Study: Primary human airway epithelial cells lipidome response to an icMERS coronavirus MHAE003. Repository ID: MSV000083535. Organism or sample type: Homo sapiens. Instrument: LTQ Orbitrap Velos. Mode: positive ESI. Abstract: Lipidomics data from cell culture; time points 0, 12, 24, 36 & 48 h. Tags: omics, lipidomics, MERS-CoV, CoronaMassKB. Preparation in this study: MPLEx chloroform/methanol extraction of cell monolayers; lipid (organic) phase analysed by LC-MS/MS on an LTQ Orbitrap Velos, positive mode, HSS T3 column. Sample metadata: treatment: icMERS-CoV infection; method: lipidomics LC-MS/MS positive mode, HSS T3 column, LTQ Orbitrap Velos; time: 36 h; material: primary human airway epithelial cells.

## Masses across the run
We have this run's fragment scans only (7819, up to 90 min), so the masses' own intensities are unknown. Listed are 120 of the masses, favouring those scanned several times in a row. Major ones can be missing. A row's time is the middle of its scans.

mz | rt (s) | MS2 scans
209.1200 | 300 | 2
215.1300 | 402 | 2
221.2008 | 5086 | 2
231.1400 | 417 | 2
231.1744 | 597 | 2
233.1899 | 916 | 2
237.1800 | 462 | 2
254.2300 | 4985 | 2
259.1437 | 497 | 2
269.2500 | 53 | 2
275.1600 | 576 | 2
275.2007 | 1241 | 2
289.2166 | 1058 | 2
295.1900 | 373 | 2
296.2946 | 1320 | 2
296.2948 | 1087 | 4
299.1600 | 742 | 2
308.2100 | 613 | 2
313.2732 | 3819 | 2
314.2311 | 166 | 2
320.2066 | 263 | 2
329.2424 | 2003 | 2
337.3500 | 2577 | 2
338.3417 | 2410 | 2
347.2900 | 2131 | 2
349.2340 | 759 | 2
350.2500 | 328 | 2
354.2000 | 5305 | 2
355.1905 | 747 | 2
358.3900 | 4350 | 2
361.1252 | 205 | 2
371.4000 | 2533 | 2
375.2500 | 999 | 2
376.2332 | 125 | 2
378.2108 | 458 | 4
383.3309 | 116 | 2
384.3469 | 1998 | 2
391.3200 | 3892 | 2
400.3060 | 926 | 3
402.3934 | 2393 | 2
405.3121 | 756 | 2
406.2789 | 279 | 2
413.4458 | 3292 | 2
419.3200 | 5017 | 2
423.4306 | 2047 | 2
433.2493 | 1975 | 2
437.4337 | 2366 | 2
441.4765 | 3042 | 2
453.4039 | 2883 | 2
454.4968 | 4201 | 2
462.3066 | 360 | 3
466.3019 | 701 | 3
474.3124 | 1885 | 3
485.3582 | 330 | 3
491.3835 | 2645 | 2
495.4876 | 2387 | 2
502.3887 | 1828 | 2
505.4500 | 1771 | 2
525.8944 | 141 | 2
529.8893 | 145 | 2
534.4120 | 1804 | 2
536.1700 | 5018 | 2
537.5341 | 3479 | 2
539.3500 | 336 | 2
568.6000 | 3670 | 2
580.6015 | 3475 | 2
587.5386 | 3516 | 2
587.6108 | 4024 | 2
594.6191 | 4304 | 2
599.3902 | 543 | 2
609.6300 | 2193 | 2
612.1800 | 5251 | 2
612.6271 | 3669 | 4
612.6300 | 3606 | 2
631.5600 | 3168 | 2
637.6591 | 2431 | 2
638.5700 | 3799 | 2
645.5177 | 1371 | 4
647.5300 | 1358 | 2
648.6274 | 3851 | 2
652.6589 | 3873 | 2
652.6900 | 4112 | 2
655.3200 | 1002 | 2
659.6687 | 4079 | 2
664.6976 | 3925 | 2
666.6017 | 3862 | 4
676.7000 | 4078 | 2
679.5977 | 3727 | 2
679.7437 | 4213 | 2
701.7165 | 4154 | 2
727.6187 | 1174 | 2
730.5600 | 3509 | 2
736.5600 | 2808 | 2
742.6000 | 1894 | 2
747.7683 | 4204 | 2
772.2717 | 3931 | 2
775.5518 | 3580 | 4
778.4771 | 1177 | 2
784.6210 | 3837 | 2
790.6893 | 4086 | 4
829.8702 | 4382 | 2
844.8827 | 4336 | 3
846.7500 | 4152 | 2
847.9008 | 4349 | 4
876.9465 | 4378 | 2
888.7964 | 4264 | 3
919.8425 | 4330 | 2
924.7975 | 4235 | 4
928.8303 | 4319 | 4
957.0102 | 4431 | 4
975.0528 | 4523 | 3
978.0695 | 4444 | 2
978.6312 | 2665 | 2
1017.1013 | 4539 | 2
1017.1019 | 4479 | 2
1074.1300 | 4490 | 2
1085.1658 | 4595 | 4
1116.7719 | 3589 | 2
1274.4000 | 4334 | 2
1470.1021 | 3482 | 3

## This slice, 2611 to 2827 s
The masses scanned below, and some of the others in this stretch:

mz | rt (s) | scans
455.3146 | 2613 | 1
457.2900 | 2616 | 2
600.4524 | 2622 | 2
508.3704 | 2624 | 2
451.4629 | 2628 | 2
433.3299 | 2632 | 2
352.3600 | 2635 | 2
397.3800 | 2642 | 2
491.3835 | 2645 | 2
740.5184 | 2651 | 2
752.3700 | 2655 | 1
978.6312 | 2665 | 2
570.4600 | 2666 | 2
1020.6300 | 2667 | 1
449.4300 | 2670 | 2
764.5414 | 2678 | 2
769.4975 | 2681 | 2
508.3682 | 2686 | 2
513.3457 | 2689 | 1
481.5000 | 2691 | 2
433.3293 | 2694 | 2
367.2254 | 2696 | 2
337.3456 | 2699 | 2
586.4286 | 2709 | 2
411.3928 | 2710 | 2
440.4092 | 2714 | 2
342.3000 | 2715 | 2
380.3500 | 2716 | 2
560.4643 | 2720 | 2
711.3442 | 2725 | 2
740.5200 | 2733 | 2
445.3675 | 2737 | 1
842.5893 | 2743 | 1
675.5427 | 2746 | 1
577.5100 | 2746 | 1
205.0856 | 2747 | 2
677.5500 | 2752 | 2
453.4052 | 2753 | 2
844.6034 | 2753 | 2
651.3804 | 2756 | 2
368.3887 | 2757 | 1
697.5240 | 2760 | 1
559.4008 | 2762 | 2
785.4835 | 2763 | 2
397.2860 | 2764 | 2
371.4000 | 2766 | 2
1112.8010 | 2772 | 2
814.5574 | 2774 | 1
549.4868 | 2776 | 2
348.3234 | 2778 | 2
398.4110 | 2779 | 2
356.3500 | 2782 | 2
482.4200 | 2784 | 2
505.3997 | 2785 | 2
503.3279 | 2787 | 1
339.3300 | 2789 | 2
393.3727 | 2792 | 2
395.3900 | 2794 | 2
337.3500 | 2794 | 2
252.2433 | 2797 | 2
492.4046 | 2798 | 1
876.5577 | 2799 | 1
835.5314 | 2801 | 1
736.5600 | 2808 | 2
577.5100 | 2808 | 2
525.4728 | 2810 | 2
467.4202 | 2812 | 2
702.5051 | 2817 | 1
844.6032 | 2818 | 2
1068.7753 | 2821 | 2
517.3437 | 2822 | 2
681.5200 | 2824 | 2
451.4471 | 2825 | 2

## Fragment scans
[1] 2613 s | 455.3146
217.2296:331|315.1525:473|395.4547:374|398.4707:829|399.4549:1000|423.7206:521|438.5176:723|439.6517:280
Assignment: Ion formula probably C27H44NaO4+. This ion alone may not settle the call.

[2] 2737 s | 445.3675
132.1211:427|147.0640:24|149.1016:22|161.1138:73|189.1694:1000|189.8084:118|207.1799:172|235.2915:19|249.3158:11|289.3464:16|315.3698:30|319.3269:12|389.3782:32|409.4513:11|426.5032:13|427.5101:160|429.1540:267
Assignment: Ion formula probably C27H50NaO3+. This ion alone may not settle the call. Much of the strong signal is not assigned to this ion.

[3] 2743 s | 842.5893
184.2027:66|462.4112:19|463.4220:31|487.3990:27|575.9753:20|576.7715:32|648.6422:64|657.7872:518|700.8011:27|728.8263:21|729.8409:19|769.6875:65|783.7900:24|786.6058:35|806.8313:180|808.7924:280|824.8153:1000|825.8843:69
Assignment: Ion formula probably C46H85NO10P+. This scan alone may not settle the call. Much of the strong signal is not assigned to this ion.

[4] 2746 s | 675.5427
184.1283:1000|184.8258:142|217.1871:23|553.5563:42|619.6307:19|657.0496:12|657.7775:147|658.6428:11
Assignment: Ion formula probably C37H76N2O6P+. This scan alone may not settle the call. Much of the strong signal is not assigned to this ion.

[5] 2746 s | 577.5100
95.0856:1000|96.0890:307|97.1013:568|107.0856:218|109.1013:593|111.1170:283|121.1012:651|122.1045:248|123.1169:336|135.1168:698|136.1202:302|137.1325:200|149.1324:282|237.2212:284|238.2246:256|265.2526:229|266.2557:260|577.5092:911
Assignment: Fragments with one fitting formula: 149.1324 C11H17+, 137.1325 C10H17+, 135.1168 C10H15+, 123.1169 C9H15+, 121.1012 C9H13+, 111.1170 C8H15+, 109.1013 C8H13+, 107.0856 C8H11+, 97.1013 C7H13+, 95.0856 C7H11+. Ranked ion formulas (unconfirmed): C37H70O2P+, score 0.81.

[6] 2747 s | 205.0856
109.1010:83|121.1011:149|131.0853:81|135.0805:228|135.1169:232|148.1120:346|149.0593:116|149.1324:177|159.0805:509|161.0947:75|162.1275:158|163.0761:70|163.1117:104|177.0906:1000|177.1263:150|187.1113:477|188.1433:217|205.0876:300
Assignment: Ion formula probably C12H13O3+.
Peaks:
  121.1011 C9H13+
  131.0853 C10H11+
  135.0805 C9H11O+
  149.0593 C9H9O2+
  159.0805 C11H11O+
  163.0761 C10H11O2+
  177.0906 C11H13O2+
  205.0876 C12H13O3+ precursor

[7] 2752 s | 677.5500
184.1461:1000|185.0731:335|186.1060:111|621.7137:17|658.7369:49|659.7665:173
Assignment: Ion formula probably C45H73O4+.

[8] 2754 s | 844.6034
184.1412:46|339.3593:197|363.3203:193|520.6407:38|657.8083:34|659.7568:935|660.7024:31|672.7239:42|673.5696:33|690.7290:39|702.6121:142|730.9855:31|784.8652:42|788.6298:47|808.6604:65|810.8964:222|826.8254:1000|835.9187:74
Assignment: Ion formula probably C46H87NO10P+. This scan alone may not settle the call. Much of the strong signal is not assigned to this ion.

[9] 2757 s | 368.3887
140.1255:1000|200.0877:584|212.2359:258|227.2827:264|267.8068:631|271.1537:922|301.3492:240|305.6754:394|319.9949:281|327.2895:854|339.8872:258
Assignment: Ion formula probably C24H50NO+. Much of the strong signal is not assigned to this ion.

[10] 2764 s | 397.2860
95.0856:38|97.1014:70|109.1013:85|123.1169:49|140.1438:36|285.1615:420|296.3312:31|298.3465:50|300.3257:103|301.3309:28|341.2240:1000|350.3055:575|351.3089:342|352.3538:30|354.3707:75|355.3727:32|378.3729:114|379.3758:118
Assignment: Neutral losses: C4H8 to 341.2240. Fragments with one fitting formula: 109.1013 C8H13+, 97.1014 C7H13+.

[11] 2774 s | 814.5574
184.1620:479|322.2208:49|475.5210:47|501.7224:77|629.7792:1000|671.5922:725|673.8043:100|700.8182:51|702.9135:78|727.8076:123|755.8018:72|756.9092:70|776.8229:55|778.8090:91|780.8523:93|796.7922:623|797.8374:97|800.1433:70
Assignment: Ion formula probably C44H81NO10P+. This scan alone may not settle the call. Much of the strong signal is not assigned to this ion.

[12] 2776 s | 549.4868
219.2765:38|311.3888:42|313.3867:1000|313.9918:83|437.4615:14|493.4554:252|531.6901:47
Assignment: Ion formula C35H65O4+; adduct and structure open. This scan alone may not settle the call. Much of the strong signal is not assigned to this ion.

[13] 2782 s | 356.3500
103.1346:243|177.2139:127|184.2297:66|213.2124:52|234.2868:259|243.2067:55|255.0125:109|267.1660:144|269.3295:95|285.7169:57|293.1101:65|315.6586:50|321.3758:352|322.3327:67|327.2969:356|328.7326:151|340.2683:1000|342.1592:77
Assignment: Ion formula C22H46NO2+; adduct and structure open. This scan alone may not settle the call. Much of the strong signal is not assigned to this ion.

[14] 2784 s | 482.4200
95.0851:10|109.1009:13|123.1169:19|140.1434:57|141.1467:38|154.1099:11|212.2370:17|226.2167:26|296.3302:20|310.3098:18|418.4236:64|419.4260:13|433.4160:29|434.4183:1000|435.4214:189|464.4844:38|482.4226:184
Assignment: Neutral losses: CH4S to 434.4183. Fragments with one fitting formula: 140.1434 C9H18N+.

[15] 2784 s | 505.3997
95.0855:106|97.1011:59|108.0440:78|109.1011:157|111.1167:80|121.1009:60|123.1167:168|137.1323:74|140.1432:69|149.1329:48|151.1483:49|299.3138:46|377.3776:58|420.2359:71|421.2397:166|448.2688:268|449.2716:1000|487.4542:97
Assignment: Fragments with one fitting formula: 140.1432 C9H18N+, 137.1323 C10H17+, 123.1167 C9H15+, 121.1009 C9H13+, 111.1167 C8H15+, 109.1011 C8H13+, 97.1011 C7H13+, 95.0855 C7H11+.

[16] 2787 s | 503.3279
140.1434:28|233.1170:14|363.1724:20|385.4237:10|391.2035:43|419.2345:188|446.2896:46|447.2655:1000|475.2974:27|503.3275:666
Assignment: Neutral losses: C4H8 to 447.2655. Ranked ion formulas (unconfirmed): C29H47N2O3S+, score 0.14; C32H43N2O3+, score 0.10.

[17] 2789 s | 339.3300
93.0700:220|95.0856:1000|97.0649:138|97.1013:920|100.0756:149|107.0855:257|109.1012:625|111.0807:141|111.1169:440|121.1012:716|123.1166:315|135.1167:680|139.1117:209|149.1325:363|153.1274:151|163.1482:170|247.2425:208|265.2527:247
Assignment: Fragments with one fitting formula: 135.1167 C10H15+, 123.1166 C9H15+, 121.1012 C9H13+, 111.1169 C8H15+, 109.1012 C8H13+, 107.0855 C8H11+, 97.1013 C7H13+, 95.0856 C7H11+, 93.0700 C7H9+.

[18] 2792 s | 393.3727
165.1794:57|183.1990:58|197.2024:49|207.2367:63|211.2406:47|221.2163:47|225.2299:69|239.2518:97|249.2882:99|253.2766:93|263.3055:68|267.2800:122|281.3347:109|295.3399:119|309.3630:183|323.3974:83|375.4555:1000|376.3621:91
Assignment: Ion formula probably C26H49O2+. This scan alone may not settle the call. Much of the strong signal is not assigned to this ion.

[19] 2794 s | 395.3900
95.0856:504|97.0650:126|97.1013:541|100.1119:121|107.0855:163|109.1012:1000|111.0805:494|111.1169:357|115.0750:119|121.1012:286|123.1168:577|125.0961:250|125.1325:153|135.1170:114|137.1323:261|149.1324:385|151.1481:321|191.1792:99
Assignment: C26H51O2+; most likely C26H50O2 as [M+H]+. No structure assigned.
Peaks:
  95.0856 C7H11+
  97.0650 C6H9O+
  97.1013 C7H13+
  107.0855 C8H11+
  109.1012 C8H13+
  111.0805 C7H11O+
  111.1169 C8H15+
  115.0750 C6H11O2+
  121.1012 C9H13+
  123.1168 C9H15+
  125.0961 C8H13O+
  125.1325 C9H17+
  135.1170 C10H15+
  137.1323 C10H17+
  149.1324 C11H17+
  151.1481 C11H19+
  191.1792 C14H23+

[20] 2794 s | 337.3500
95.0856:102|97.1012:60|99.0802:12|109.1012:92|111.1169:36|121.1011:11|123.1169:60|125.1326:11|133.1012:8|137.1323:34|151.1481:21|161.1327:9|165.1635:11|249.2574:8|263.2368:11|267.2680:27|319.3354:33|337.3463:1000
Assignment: Fragments with one fitting formula: 137.1323 C10H17+, 133.1012 C10H13+, 125.1326 C9H17+, 123.1169 C9H15+, 121.1011 C9H13+, 111.1169 C8H15+, 109.1012 C8H13+, 97.1012 C7H13+, 95.0856 C7H11+.

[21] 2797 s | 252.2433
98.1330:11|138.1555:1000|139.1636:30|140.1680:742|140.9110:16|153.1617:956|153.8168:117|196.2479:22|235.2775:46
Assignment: Ion formula C15H30N3+; adduct and structure open. This scan alone may not settle the call. Much of the strong signal is not assigned to this ion.

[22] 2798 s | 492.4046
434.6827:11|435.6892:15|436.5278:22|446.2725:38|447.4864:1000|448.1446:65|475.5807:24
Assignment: Ion formula probably C30H54NO4+. This scan alone may not settle the call. Much of the strong signal is not assigned to this ion.

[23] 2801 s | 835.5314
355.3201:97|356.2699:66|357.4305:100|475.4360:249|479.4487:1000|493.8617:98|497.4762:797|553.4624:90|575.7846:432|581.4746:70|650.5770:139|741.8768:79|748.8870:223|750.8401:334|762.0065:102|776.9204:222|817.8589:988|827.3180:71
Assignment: Ion formula probably C48H76NaO10+. This scan alone may not settle the call.

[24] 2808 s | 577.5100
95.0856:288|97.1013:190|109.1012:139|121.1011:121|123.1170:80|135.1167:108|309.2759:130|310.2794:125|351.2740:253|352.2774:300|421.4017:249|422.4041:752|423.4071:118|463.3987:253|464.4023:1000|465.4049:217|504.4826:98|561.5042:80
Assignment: Fragments with one fitting formula: 135.1167 C10H15+, 123.1170 C9H15+, 121.1011 C9H13+, 109.1012 C8H13+, 97.1013 C7H13+, 95.0856 C7H11+.

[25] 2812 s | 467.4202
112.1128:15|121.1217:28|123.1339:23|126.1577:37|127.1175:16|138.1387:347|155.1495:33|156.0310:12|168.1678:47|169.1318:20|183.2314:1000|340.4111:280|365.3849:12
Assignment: Ion formula C28H55N2O3+; adduct and structure open. This scan alone may not settle the call. Much of the strong signal is not assigned to this ion.

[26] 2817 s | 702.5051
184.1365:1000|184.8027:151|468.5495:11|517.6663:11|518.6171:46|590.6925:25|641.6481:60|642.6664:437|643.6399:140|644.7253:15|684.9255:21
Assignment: Ion formula probably C38H73NO8P+. This scan alone may not settle the call.

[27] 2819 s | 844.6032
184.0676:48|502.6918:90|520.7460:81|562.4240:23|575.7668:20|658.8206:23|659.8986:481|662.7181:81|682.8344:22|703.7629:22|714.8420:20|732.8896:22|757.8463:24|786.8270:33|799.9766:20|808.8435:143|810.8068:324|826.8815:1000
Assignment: Ion formula probably C46H87NO10P+. This scan alone may not settle the call. Much of the strong signal is not assigned to this ion.

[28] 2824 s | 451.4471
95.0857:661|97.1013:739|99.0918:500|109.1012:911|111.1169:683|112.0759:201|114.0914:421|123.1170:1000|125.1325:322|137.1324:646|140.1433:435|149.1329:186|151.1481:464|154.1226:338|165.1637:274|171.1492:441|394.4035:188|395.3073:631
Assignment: Fragments with one fitting formula: 165.1637 C12H21+, 151.1481 C11H19+, 149.1329 C11H17+, 140.1433 C9H18N+, 137.1324 C10H17+, 125.1325 C9H17+, 123.1170 C9H15+, 111.1169 C8H15+, 109.1012 C8H13+, 99.0918 C5H11N2+, 97.1013 C7H13+, 95.0857 C7H11+.

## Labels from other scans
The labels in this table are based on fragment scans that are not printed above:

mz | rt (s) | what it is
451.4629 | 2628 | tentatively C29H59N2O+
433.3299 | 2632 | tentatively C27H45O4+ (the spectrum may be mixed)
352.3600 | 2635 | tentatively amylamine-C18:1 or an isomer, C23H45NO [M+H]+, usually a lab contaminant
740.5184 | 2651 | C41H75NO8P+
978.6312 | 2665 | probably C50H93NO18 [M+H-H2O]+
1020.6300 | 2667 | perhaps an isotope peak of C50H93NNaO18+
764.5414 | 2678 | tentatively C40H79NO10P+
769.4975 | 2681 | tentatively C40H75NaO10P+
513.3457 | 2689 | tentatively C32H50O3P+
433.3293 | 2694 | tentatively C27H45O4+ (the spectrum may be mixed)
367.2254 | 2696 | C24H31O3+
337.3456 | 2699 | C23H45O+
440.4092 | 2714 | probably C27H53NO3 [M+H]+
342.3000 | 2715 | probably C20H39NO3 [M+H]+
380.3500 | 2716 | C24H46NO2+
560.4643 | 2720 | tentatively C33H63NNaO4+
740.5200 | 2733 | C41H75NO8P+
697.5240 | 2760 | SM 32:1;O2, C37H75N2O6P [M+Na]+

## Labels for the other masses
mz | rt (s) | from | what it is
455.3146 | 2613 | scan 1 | tentatively C27H44NaO4+
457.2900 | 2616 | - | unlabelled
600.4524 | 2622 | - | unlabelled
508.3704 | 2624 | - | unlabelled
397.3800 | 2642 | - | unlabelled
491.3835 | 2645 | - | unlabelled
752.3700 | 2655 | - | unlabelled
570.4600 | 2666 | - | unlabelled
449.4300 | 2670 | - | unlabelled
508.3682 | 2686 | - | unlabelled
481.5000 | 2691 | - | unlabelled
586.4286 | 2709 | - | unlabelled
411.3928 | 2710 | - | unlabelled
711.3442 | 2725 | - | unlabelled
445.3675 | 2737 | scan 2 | tentatively C27H50NaO3+ (the spectrum may be mixed)
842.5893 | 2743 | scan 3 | tentatively C46H85NO10P+ (the spectrum may be mixed)
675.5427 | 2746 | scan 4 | tentatively C37H76N2O6P+ (the spectrum may be mixed)
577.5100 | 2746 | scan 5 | unlabelled
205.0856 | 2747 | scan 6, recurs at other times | tentatively C12H13O3+ (perhaps background, or a peak's tail)
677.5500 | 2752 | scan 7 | tentatively C45H73O4+
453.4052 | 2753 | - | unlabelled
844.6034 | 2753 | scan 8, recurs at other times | tentatively C46H87NO10P+ (the spectrum may be mixed) (perhaps background, or a peak's tail)
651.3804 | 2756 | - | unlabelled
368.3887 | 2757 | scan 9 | tentatively C24H50NO+ (the spectrum may be mixed)
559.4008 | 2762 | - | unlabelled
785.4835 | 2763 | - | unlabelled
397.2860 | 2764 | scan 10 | unlabelled
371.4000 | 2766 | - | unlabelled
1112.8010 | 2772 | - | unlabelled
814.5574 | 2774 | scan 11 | tentatively C44H81NO10P+ (the spectrum may be mixed)
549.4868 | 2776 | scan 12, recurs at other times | probably C35H65O4+ (the spectrum may be mixed) (perhaps background, or a peak's tail)
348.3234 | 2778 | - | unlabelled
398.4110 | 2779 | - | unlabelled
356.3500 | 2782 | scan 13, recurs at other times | probably C22H46NO2+ (the spectrum may be mixed) (perhaps background, or a peak's tail)
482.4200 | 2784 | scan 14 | unlabelled
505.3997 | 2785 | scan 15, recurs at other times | unlabelled (perhaps background, or a peak's tail)
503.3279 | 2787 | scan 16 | unlabelled
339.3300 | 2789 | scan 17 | unlabelled
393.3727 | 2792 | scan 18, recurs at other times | tentatively C26H49O2+ (the spectrum may be mixed) (perhaps background, or a peak's tail)
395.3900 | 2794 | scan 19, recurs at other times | probably C26H50O2 [M+H]+ (perhaps background, or a peak's tail)
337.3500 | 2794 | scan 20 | unlabelled
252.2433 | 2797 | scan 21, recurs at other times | probably C15H30N3+ (the spectrum may be mixed) (perhaps background, or a peak's tail)
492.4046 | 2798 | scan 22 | tentatively C30H54NO4+ (the spectrum may be mixed)
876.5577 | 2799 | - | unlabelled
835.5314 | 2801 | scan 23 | tentatively C48H76NaO10+
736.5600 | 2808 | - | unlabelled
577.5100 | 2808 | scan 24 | unlabelled
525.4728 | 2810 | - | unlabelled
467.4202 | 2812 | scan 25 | probably C28H55N2O3+ (the spectrum may be mixed)
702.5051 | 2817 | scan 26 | tentatively C38H73NO8P+
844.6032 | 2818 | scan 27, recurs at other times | tentatively C46H87NO10P+ (the spectrum may be mixed) (perhaps background, or a peak's tail)
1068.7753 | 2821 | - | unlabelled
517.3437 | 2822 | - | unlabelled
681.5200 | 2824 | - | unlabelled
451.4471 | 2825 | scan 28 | unlabelled